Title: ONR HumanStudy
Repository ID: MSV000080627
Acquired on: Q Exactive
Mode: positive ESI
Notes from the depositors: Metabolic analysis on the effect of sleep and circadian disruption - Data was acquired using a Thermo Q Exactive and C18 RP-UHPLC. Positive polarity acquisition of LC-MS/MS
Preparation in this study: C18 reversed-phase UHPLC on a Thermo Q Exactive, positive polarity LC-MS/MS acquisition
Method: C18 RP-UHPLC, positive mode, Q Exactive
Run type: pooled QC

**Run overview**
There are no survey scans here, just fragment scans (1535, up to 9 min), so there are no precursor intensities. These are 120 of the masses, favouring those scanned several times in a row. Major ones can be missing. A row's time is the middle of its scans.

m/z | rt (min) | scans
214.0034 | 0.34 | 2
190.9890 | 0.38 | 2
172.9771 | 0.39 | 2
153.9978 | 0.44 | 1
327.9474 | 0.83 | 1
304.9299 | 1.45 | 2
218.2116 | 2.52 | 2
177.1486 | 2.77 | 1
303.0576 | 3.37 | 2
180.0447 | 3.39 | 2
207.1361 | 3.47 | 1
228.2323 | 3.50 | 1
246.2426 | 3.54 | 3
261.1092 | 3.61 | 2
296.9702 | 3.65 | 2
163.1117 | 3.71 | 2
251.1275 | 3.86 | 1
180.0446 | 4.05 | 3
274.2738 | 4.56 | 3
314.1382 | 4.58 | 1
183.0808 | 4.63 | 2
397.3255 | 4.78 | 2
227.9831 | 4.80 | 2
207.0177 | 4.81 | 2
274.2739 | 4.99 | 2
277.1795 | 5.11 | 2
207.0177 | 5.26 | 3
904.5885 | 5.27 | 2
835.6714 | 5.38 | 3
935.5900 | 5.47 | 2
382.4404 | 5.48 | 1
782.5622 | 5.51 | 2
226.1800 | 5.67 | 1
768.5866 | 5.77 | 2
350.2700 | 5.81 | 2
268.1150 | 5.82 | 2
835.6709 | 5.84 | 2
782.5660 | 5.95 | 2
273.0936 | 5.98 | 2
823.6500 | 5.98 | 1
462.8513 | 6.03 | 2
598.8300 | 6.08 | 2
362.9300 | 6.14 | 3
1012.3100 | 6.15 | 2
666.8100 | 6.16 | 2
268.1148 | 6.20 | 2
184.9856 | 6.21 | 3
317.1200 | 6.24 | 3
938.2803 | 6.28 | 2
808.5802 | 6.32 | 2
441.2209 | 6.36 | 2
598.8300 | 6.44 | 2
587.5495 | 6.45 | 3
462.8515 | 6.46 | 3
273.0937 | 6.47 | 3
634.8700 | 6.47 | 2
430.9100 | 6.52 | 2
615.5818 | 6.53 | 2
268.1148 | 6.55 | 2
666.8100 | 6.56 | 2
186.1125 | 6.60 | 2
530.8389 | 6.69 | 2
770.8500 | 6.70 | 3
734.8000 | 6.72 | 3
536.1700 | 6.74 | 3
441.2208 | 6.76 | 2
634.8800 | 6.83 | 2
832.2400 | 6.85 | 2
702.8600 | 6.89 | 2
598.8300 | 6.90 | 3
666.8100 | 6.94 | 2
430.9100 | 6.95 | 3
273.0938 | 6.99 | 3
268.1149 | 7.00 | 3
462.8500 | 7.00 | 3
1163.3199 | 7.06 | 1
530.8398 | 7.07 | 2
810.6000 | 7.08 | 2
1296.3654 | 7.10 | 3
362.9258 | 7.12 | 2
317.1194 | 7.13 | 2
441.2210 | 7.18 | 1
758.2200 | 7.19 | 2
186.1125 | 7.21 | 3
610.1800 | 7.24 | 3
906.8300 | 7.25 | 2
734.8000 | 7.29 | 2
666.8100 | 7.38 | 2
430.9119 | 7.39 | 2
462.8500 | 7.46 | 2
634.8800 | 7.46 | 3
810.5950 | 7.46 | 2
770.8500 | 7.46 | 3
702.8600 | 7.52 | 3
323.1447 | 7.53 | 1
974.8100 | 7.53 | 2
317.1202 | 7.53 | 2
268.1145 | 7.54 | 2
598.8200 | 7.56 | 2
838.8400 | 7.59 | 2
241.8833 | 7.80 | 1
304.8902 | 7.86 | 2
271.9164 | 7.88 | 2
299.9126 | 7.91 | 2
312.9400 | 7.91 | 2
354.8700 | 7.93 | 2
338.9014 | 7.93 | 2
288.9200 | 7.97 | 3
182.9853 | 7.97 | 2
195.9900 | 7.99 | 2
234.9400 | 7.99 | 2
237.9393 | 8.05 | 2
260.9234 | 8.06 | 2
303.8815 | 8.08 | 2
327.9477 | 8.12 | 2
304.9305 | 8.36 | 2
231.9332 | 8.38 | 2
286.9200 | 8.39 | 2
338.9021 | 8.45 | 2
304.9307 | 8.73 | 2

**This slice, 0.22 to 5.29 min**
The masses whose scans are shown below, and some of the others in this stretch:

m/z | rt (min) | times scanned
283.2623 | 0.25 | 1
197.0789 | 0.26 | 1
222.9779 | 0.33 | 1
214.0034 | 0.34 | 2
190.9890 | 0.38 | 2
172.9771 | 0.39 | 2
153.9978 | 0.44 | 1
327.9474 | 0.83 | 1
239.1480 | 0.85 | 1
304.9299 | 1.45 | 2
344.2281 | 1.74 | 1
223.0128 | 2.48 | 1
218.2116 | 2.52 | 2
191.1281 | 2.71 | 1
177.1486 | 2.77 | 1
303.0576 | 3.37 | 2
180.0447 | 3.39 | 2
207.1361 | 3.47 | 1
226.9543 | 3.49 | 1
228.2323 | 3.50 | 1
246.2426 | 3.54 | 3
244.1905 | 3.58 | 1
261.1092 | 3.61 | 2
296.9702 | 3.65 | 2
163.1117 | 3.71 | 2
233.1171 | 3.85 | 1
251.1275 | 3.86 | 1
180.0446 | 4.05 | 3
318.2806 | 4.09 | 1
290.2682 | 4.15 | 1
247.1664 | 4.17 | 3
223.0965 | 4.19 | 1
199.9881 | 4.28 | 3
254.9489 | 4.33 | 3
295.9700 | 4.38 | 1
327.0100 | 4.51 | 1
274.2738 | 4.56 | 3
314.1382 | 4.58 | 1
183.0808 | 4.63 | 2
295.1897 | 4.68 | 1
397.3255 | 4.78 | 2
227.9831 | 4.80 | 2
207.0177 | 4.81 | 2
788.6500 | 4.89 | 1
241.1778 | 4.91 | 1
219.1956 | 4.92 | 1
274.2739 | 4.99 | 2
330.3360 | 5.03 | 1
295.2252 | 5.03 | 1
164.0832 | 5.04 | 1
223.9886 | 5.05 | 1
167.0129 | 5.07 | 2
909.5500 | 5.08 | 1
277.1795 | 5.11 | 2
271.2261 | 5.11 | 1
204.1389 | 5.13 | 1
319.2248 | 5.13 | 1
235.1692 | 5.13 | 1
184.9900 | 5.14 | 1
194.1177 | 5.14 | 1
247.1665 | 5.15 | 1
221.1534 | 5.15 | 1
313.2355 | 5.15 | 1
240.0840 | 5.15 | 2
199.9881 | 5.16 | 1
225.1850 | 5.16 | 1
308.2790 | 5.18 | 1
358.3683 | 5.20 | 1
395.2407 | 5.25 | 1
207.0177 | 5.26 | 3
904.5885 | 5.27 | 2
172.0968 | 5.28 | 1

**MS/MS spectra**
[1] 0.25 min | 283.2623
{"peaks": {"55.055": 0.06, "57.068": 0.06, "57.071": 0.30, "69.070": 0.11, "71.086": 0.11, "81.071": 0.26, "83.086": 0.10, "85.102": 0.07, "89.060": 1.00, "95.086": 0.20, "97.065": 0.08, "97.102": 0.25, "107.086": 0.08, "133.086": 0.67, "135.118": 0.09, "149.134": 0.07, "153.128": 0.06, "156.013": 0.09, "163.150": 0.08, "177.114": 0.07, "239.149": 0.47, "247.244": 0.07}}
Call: Ion formula C18H35O2+; adduct and structure open.
Fragment ions:
  m/z 247.244 C18H31+ (2 H2O lost)
  m/z 153.128 C10H17O+ (C8H18O lost)
  m/z 149.134 C11H17+
  m/z 135.118 C10H15+
  m/z 107.086 C8H11+
  m/z 97.102 C7H13+ (C11H22O2 lost)
  m/z 97.065 C6H9O+ (C12H26O lost)
  m/z 95.086 C7H11+ (C11H24O2 lost)
  m/z 85.102 C6H13+ (C12H22O2 lost)
  m/z 83.086 C6H11+
  m/z 81.071 C6H9+
  m/z 71.086 C5H11+
  m/z 69.070 C5H9+
  m/z 57.071 C4H9+
  m/z 55.055 C4H7+

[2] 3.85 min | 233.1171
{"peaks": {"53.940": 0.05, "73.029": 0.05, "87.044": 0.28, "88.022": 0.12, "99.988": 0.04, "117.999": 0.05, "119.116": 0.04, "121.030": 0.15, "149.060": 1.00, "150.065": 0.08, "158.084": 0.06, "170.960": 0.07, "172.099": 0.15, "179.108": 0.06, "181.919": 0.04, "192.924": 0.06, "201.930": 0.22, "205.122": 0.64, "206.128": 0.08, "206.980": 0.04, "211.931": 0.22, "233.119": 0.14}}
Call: Ion formula C14H17O3+; adduct and structure open.
Fragment ions:
  m/z 233.119 C14H17O3+ precursor
  m/z 205.122 C13H17O2+ (CO lost)
  m/z 179.108 C11H15O2+ (C3H2O lost)
  m/z 149.060 C9H9O2+ (C5H8O lost)
  m/z 121.030 C7H5O2+ (C7H12O lost)
  m/z 87.044 C4H7O2+ (C10H10O lost)
  m/z 73.029 C3H5O2+ (C11H12O lost)

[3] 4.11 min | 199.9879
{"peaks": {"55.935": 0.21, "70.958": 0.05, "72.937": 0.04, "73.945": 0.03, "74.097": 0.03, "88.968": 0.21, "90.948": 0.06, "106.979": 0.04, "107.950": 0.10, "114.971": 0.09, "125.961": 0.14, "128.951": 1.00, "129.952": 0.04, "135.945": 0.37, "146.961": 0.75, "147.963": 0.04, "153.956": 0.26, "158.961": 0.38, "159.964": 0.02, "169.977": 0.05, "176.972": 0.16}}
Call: Reads as inorganic or metal-containing ion.

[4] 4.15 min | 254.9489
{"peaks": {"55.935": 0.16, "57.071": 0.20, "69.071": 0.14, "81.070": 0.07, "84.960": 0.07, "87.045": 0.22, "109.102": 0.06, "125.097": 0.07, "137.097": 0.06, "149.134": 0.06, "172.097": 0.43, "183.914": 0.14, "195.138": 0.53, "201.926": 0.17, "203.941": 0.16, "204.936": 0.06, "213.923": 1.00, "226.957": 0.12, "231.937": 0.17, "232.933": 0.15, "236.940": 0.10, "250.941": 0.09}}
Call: Reads as inorganic or metal-containing ion. This scan alone may not settle the call.

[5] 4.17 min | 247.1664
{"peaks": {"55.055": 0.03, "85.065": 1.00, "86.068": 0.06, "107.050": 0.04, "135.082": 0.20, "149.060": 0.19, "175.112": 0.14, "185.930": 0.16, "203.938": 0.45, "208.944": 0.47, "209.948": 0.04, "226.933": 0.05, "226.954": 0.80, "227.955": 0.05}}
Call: Ion formula C12H19N6+; adduct and structure open. This scan alone may not settle the call. Much of the strong signal is not assigned to this ion.

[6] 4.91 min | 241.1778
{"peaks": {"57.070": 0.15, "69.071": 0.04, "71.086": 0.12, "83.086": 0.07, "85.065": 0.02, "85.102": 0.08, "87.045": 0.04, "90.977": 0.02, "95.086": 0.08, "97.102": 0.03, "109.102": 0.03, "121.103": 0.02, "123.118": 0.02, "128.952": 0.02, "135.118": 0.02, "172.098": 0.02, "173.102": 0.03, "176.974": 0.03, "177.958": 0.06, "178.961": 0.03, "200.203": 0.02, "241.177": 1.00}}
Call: [M+Na]+ of C12H26O3; best candidate, uncertain: 1-[2-(2-butoxyethoxy)ethoxy]butane, CCCCOCCOCCOCCCC. Likely class: Organooxygen compounds. Another ion of the same compound would help confirm this.
Fragment ions:
  m/z 241.177 C12H26NaO3+ precursor
  m/z 135.118 C10H15+
  m/z 109.102 C8H13+
  m/z 97.102 C7H13+
  m/z 95.086 C7H11+
  m/z 87.045 C4H7O2+
  m/z 85.102 C6H13+ (C6H13NaO3 lost)
  m/z 85.065 C5H9O+
  m/z 83.086 C6H11+
  m/z 71.086 C5H11+ (C7H15NaO3 lost)
  m/z 69.071 C5H9+
  m/z 57.070 C4H9+ (C8H17NaO3 lost)

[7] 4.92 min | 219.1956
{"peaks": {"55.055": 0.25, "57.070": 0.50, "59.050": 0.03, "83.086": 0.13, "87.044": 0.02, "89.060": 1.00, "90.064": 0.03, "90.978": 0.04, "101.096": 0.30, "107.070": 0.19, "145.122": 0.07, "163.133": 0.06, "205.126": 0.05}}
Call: Comes out with scan 6, and together they fit one molecule, C12H26O3, as [M+Na]+ there and [M+H]+ here. That would make the ion C12H27O3+.
Fragment ions:
  m/z 163.133 C8H19O3+ (C4H8 lost)
  m/z 145.122 C8H17O2+ (C4H10O lost)
  m/z 107.070 C4H11O3+ (C8H16 lost)
  m/z 101.096 C6H13O+ (C6H14O2 lost)
  m/z 87.044 C4H7O2+
  m/z 83.086 C6H11+
  m/z 59.050 C3H7O+ (C9H20O2 lost)
  m/z 57.070 C4H9+ (C8H18O3 lost)
  m/z 55.055 C4H7+

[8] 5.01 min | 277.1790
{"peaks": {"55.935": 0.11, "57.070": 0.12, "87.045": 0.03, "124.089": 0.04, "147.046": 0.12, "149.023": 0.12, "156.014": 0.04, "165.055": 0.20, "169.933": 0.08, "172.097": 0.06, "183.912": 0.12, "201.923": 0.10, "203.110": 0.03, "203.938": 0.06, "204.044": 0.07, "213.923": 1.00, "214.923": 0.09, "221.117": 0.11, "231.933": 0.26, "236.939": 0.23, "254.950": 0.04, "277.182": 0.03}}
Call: Ion formula C17H25O3+; adduct and structure open. This scan alone may not settle the call. Much of the strong signal is not assigned to this ion.

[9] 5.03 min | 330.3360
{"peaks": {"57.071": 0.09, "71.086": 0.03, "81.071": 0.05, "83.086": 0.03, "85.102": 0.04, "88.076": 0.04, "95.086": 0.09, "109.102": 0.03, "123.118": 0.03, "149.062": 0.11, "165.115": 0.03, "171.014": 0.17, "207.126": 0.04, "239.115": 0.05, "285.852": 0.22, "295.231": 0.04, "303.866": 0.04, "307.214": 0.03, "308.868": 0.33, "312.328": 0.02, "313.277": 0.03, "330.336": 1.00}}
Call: Ion formula C20H44NO2+; adduct and structure open.

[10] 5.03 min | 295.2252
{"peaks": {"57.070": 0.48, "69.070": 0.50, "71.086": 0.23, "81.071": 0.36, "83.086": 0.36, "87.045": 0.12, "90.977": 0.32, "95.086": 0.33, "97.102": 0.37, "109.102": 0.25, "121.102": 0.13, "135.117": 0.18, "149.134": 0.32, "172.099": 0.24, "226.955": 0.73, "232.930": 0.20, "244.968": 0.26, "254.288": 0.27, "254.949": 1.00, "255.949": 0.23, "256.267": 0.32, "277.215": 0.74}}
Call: Tentative composition C18H31O3+.
Fragment ions:
  m/z 277.215 C18H29O2+ (H2O lost)
  m/z 135.117 C10H15+ (C8H16O3 lost)
  m/z 121.102 C9H13+ (C9H18O3 lost)
  m/z 109.102 C8H13+ (C10H18O3 lost)
  m/z 97.102 C7H13+ (C11H18O3 lost)
  m/z 95.086 C7H11+
  m/z 87.045 C4H7O2+
  m/z 83.086 C6H11+
  m/z 81.071 C6H9+
  m/z 71.086 C5H11+
  m/z 69.070 C5H9+
  m/z 57.070 C4H9+

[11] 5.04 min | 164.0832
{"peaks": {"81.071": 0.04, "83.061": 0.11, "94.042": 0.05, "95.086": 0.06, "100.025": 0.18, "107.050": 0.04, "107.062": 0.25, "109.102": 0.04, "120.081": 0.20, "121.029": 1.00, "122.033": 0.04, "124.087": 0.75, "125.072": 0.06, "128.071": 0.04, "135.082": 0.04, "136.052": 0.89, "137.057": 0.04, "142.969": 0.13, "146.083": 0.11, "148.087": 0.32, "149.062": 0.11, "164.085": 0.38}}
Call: Mass differences fit C2H4 to 136.052.

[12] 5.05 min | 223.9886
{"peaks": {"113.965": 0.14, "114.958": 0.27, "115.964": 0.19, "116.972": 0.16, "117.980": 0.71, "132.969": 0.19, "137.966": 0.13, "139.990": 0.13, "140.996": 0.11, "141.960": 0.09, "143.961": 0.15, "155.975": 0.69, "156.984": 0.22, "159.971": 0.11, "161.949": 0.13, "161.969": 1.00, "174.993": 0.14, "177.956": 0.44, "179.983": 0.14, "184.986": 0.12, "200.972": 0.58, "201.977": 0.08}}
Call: Reads as inorganic or metal-containing ion.

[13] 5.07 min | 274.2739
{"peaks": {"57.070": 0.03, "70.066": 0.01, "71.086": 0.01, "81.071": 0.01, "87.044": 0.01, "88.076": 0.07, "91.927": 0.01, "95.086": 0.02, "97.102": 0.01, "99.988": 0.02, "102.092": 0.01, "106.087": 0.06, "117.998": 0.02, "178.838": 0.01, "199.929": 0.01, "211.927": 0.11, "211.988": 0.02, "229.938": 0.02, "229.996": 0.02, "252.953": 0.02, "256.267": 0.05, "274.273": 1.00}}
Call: Ion formula C16H36NO2+; adduct and structure open.

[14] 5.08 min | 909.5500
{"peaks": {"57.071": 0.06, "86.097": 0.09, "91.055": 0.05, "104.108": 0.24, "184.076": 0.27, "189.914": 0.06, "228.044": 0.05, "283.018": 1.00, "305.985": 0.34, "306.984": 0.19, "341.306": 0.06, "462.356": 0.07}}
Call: Ion C47H83NaO13P+, likely [M+Na]+ of C47H83O13P; structure open. This scan alone may not settle the call.
Fragment ions:
  m/z 341.306 C21H41O3+
  m/z 91.055 C7H7+
  m/z 57.071 C4H9+

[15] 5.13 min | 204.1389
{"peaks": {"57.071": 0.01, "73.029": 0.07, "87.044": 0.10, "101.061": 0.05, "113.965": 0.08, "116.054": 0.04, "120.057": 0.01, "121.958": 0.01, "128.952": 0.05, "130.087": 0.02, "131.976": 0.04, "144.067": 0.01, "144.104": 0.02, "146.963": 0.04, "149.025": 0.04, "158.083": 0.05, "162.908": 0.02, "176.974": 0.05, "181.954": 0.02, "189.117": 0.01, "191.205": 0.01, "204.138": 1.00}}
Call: Unassigned.

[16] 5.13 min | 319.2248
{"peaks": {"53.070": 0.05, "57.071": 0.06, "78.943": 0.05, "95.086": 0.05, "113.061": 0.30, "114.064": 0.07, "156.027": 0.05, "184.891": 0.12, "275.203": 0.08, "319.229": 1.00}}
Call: Tentative composition C20H31O3+.

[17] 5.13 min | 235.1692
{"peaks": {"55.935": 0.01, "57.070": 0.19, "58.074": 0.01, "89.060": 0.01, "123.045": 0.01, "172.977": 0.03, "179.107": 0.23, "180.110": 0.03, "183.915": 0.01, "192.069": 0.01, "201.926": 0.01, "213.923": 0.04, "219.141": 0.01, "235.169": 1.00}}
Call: Likely 3,5-Ditert-butyl-4-hydroxybenzaldehyde, CC(C)(C)c1cc(C=O)cc(C(C)(C)C)c1O (C15H22O2, [M+H]+).
Chance of each structure for C15H22O2 [M+H]+:
  3,5-Ditert-butyl-4-hydroxybenzaldehyde, CC(C)(C)c1cc(C=O)cc(C(C)(C)C)c1O: 0.86
  3,5-Di-tert-butylsalicylaldehyde, CC(C)(C)c1cc(C=O)c(O)c(C(C)(C)C)c1: 0.06
  other: 0.08
Fragment ions:
  m/z 235.169 C15H23O2+ precursor
  m/z 179.107 C11H15O2+ from *c1cc(C=O)cc(C(C)(C)C)c1O
  m/z 123.045 C7H7O2+ (C8H16 lost)
  m/z 57.070 C4H9+ from *C(C)(C)C

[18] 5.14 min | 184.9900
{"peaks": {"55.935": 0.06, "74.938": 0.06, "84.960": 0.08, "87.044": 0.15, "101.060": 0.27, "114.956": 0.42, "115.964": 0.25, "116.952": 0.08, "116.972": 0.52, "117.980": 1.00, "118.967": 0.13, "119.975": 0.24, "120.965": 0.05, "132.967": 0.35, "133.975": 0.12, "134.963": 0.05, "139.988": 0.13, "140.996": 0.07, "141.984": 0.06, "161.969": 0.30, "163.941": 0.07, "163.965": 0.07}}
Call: Reads as inorganic or metal-containing ion.

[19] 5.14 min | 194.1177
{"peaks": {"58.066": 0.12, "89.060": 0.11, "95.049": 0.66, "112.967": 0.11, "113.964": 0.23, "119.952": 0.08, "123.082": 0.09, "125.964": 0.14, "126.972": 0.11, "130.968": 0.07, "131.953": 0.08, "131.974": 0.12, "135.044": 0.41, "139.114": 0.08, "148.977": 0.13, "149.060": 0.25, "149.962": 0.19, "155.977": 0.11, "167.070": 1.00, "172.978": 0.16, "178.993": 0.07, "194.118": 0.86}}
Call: Ion formula C11H16NO2+; adduct and structure open.

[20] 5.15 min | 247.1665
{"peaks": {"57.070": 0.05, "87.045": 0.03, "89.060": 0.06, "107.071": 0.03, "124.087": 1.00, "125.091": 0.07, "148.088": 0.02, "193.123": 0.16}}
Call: Tentative composition C12H19N6+. This spectrum alone may not be enough to confirm it.
Fragment ions:
  m/z 124.087 C6H10N3+ (C6H9N3 lost)
  m/z 57.070 C4H9+ (C8H10N6 lost)

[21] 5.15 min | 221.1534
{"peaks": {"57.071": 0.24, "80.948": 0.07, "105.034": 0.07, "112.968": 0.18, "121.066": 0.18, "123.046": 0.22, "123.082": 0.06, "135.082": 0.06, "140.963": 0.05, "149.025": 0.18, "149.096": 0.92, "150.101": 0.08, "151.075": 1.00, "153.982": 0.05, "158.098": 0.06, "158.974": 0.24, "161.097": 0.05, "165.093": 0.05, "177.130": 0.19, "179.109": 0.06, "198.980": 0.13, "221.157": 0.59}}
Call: Ranked ion formulas (unconfirmed): C14H21O2+, score 0.70. If C14H21O2+: peaks explained: 161.097 C11H13O+, 151.075 C9H11O2+, 149.096 C10H13O+, 123.082 C8H11O+, 121.066 C8H9O+, 105.034 C7H5O+, 57.071 C4H9+.

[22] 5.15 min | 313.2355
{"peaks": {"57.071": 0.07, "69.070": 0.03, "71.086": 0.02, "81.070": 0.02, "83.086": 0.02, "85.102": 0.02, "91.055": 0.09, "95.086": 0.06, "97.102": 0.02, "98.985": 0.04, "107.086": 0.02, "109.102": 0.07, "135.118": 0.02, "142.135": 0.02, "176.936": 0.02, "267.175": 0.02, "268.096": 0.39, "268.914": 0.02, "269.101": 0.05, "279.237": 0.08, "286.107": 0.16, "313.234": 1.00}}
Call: Not annotated.

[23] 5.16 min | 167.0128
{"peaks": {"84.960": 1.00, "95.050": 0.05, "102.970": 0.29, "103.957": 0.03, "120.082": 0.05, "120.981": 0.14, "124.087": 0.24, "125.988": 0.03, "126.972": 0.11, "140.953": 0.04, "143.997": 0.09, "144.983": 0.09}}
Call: Reads as inorganic or metal-containing ion.

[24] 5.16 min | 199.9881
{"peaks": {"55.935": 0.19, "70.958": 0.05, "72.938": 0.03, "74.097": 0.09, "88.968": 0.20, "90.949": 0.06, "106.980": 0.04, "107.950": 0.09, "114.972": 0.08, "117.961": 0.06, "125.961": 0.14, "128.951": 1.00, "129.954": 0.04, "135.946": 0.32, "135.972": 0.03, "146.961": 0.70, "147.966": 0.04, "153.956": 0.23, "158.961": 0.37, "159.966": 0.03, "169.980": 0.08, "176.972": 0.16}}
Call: Reads as inorganic or metal-containing ion.

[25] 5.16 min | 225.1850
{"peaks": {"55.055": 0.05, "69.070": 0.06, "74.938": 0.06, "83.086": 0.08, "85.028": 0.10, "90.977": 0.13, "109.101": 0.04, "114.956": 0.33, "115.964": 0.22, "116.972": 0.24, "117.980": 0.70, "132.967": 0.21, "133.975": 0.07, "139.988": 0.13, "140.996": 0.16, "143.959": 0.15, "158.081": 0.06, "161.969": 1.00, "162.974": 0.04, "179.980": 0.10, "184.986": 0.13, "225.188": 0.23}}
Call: No confident match or formula.

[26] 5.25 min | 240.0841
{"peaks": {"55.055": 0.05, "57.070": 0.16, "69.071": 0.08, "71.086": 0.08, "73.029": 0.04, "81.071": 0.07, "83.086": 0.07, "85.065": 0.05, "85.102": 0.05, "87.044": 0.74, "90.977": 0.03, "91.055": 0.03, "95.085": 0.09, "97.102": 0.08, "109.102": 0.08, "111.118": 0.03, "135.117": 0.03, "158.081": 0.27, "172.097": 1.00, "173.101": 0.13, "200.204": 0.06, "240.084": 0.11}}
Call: Tentative composition C9H15NNaO5+. Another ion of the same compound would help confirm this.
Fragment ions:
  m/z 240.084 C9H15NNaO5+ precursor
  m/z 172.097 C8H14NO3+ (CHNaO2 lost)
  m/z 158.081 C7H12NO3+ (C2H3NaO2 lost)
  m/z 109.102 C8H13+ (CH2NNaO5 lost)
  m/z 97.102 C7H13+ (C2H2NNaO5 lost)
  m/z 95.085 C7H11+ (C2H4NNaO5 lost)
  m/z 87.044 C4H7O2+ (C5H8NNaO3 lost)
  m/z 85.102 C6H13+ (C3H2NNaO5 lost)
  m/z 85.065 C5H9O+ (C4H6NNaO4 lost)
  m/z 83.086 C6H11+ (C3H4NNaO5 lost)
  m/z 81.071 C6H9+ (C3H6NNaO5 lost)
  m/z 73.029 C3H5O2+ (C6H10NNaO3 lost)
  m/z 71.086 C5H11+ (C4H4NNaO5 lost)
  m/z 69.071 C5H9+ (C4H6NNaO5 lost)
  m/z 57.070 C4H9+ (C5H6NNaO5 lost)
  m/z 55.055 C4H7+ (C5H8NNaO5 lost)

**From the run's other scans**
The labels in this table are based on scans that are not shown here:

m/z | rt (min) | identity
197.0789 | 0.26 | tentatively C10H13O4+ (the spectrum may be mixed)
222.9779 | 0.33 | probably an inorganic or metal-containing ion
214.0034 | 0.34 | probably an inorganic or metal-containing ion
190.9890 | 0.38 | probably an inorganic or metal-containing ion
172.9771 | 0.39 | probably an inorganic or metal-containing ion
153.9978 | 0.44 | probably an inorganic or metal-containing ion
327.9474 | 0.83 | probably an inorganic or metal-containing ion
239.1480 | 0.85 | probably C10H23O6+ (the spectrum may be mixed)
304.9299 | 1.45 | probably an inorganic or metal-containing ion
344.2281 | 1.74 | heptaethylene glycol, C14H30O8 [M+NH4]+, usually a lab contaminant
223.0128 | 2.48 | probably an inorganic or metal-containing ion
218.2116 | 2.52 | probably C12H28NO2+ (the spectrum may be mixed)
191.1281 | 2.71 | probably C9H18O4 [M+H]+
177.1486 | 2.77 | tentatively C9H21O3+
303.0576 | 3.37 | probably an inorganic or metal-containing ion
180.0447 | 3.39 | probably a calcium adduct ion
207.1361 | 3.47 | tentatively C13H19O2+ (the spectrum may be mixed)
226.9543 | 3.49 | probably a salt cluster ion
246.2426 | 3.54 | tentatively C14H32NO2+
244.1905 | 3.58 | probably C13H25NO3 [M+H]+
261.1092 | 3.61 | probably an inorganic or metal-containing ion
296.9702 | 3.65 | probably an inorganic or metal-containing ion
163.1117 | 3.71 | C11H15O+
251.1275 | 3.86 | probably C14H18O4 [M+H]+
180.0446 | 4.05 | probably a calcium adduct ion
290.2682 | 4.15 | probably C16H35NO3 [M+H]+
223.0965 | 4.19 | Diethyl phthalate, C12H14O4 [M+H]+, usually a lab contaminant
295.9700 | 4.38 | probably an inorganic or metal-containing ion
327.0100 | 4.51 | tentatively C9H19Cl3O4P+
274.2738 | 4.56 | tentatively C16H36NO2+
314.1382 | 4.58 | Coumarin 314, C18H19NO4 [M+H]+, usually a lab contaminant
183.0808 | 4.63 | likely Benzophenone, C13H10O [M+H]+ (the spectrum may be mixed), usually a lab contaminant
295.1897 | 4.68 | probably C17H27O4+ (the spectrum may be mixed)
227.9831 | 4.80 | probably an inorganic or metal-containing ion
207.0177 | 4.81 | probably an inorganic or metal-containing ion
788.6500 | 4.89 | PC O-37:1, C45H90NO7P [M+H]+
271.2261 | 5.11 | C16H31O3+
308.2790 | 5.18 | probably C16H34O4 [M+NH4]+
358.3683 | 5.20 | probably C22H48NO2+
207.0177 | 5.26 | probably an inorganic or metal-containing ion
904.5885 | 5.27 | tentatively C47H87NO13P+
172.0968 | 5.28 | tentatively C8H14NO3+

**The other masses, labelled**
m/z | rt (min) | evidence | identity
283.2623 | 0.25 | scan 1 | C18H35O2+
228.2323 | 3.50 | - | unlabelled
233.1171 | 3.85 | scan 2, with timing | probably [M+H-H2O]+ of the molecule that gives 251.1275 (C14H18O4)
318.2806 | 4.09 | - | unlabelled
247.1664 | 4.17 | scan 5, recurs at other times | probably C12H19N6+ (the spectrum may be mixed) (perhaps background, or a peak's tail)
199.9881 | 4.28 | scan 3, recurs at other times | probably an inorganic or metal-containing ion (perhaps background, or a peak's tail)
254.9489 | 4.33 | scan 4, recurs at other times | probably an inorganic or metal-containing ion (perhaps background, or a peak's tail)
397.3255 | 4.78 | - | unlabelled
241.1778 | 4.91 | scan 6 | tentatively 1-[2-(2-butoxyethoxy)ethoxy]butane, C12H26O3 [M+Na]+, usually a lab contaminant
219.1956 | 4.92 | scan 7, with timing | probably [M+H]+ of the molecule that gives 241.1778 (tentatively 1-[2-(2-butoxyethoxy)ethoxy]butane), usually a lab contaminant
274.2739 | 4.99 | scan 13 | probably C16H36NO2+
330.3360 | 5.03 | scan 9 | probably C20H44NO2+
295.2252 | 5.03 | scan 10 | tentatively C18H31O3+
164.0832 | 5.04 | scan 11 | unlabelled
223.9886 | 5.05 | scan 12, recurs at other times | probably an inorganic or metal-containing ion (perhaps background, or a peak's tail)
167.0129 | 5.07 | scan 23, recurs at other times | probably an inorganic or metal-containing ion (perhaps background, or a peak's tail)
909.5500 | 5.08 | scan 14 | probably C47H83O13P [M+Na]+
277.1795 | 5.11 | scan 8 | probably C17H25O3+ (the spectrum may be mixed)
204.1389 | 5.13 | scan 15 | unlabelled
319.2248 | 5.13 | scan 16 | tentatively C20H31O3+
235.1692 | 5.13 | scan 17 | likely 3,5-Ditert-butyl-4-hydroxybenzaldehyde, C15H22O2 [M+H]+, usually a lab contaminant
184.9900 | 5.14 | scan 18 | probably an inorganic or metal-containing ion
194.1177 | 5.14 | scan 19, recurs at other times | probably C11H16NO2+ (perhaps background, or a peak's tail)
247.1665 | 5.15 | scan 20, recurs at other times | tentatively C12H19N6+ (perhaps background, or a peak's tail)
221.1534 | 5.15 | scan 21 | unlabelled
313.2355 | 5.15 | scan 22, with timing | probably [M+Na]+ of the molecule that gives 308.2790 (C16H34O4)
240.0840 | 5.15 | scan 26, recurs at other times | tentatively C9H15NNaO5+ (perhaps background, or a peak's tail)
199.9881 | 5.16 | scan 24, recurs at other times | probably an inorganic or metal-containing ion (perhaps background, or a peak's tail)
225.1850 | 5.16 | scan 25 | unlabelled
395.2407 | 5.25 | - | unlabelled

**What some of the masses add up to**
- At 3.86 min, 2 masses probably come from one molecule, C14H18O4: 251.1275 [M+H]+ and 233.1171 [M+H-H2O]+.
- At 4.91 min, 2 masses probably come from one molecule, tentatively 1-[2-(2-butoxyethoxy)ethoxy]butane (C12H26O3), usually a lab contaminant: 241.1778 [M+Na]+ and 219.1956 [M+H]+.
- At 5.18 min, 2 masses probably come from one molecule, C16H34O4: 308.2790 [M+NH4]+ and 313.2355 [M+Na]+.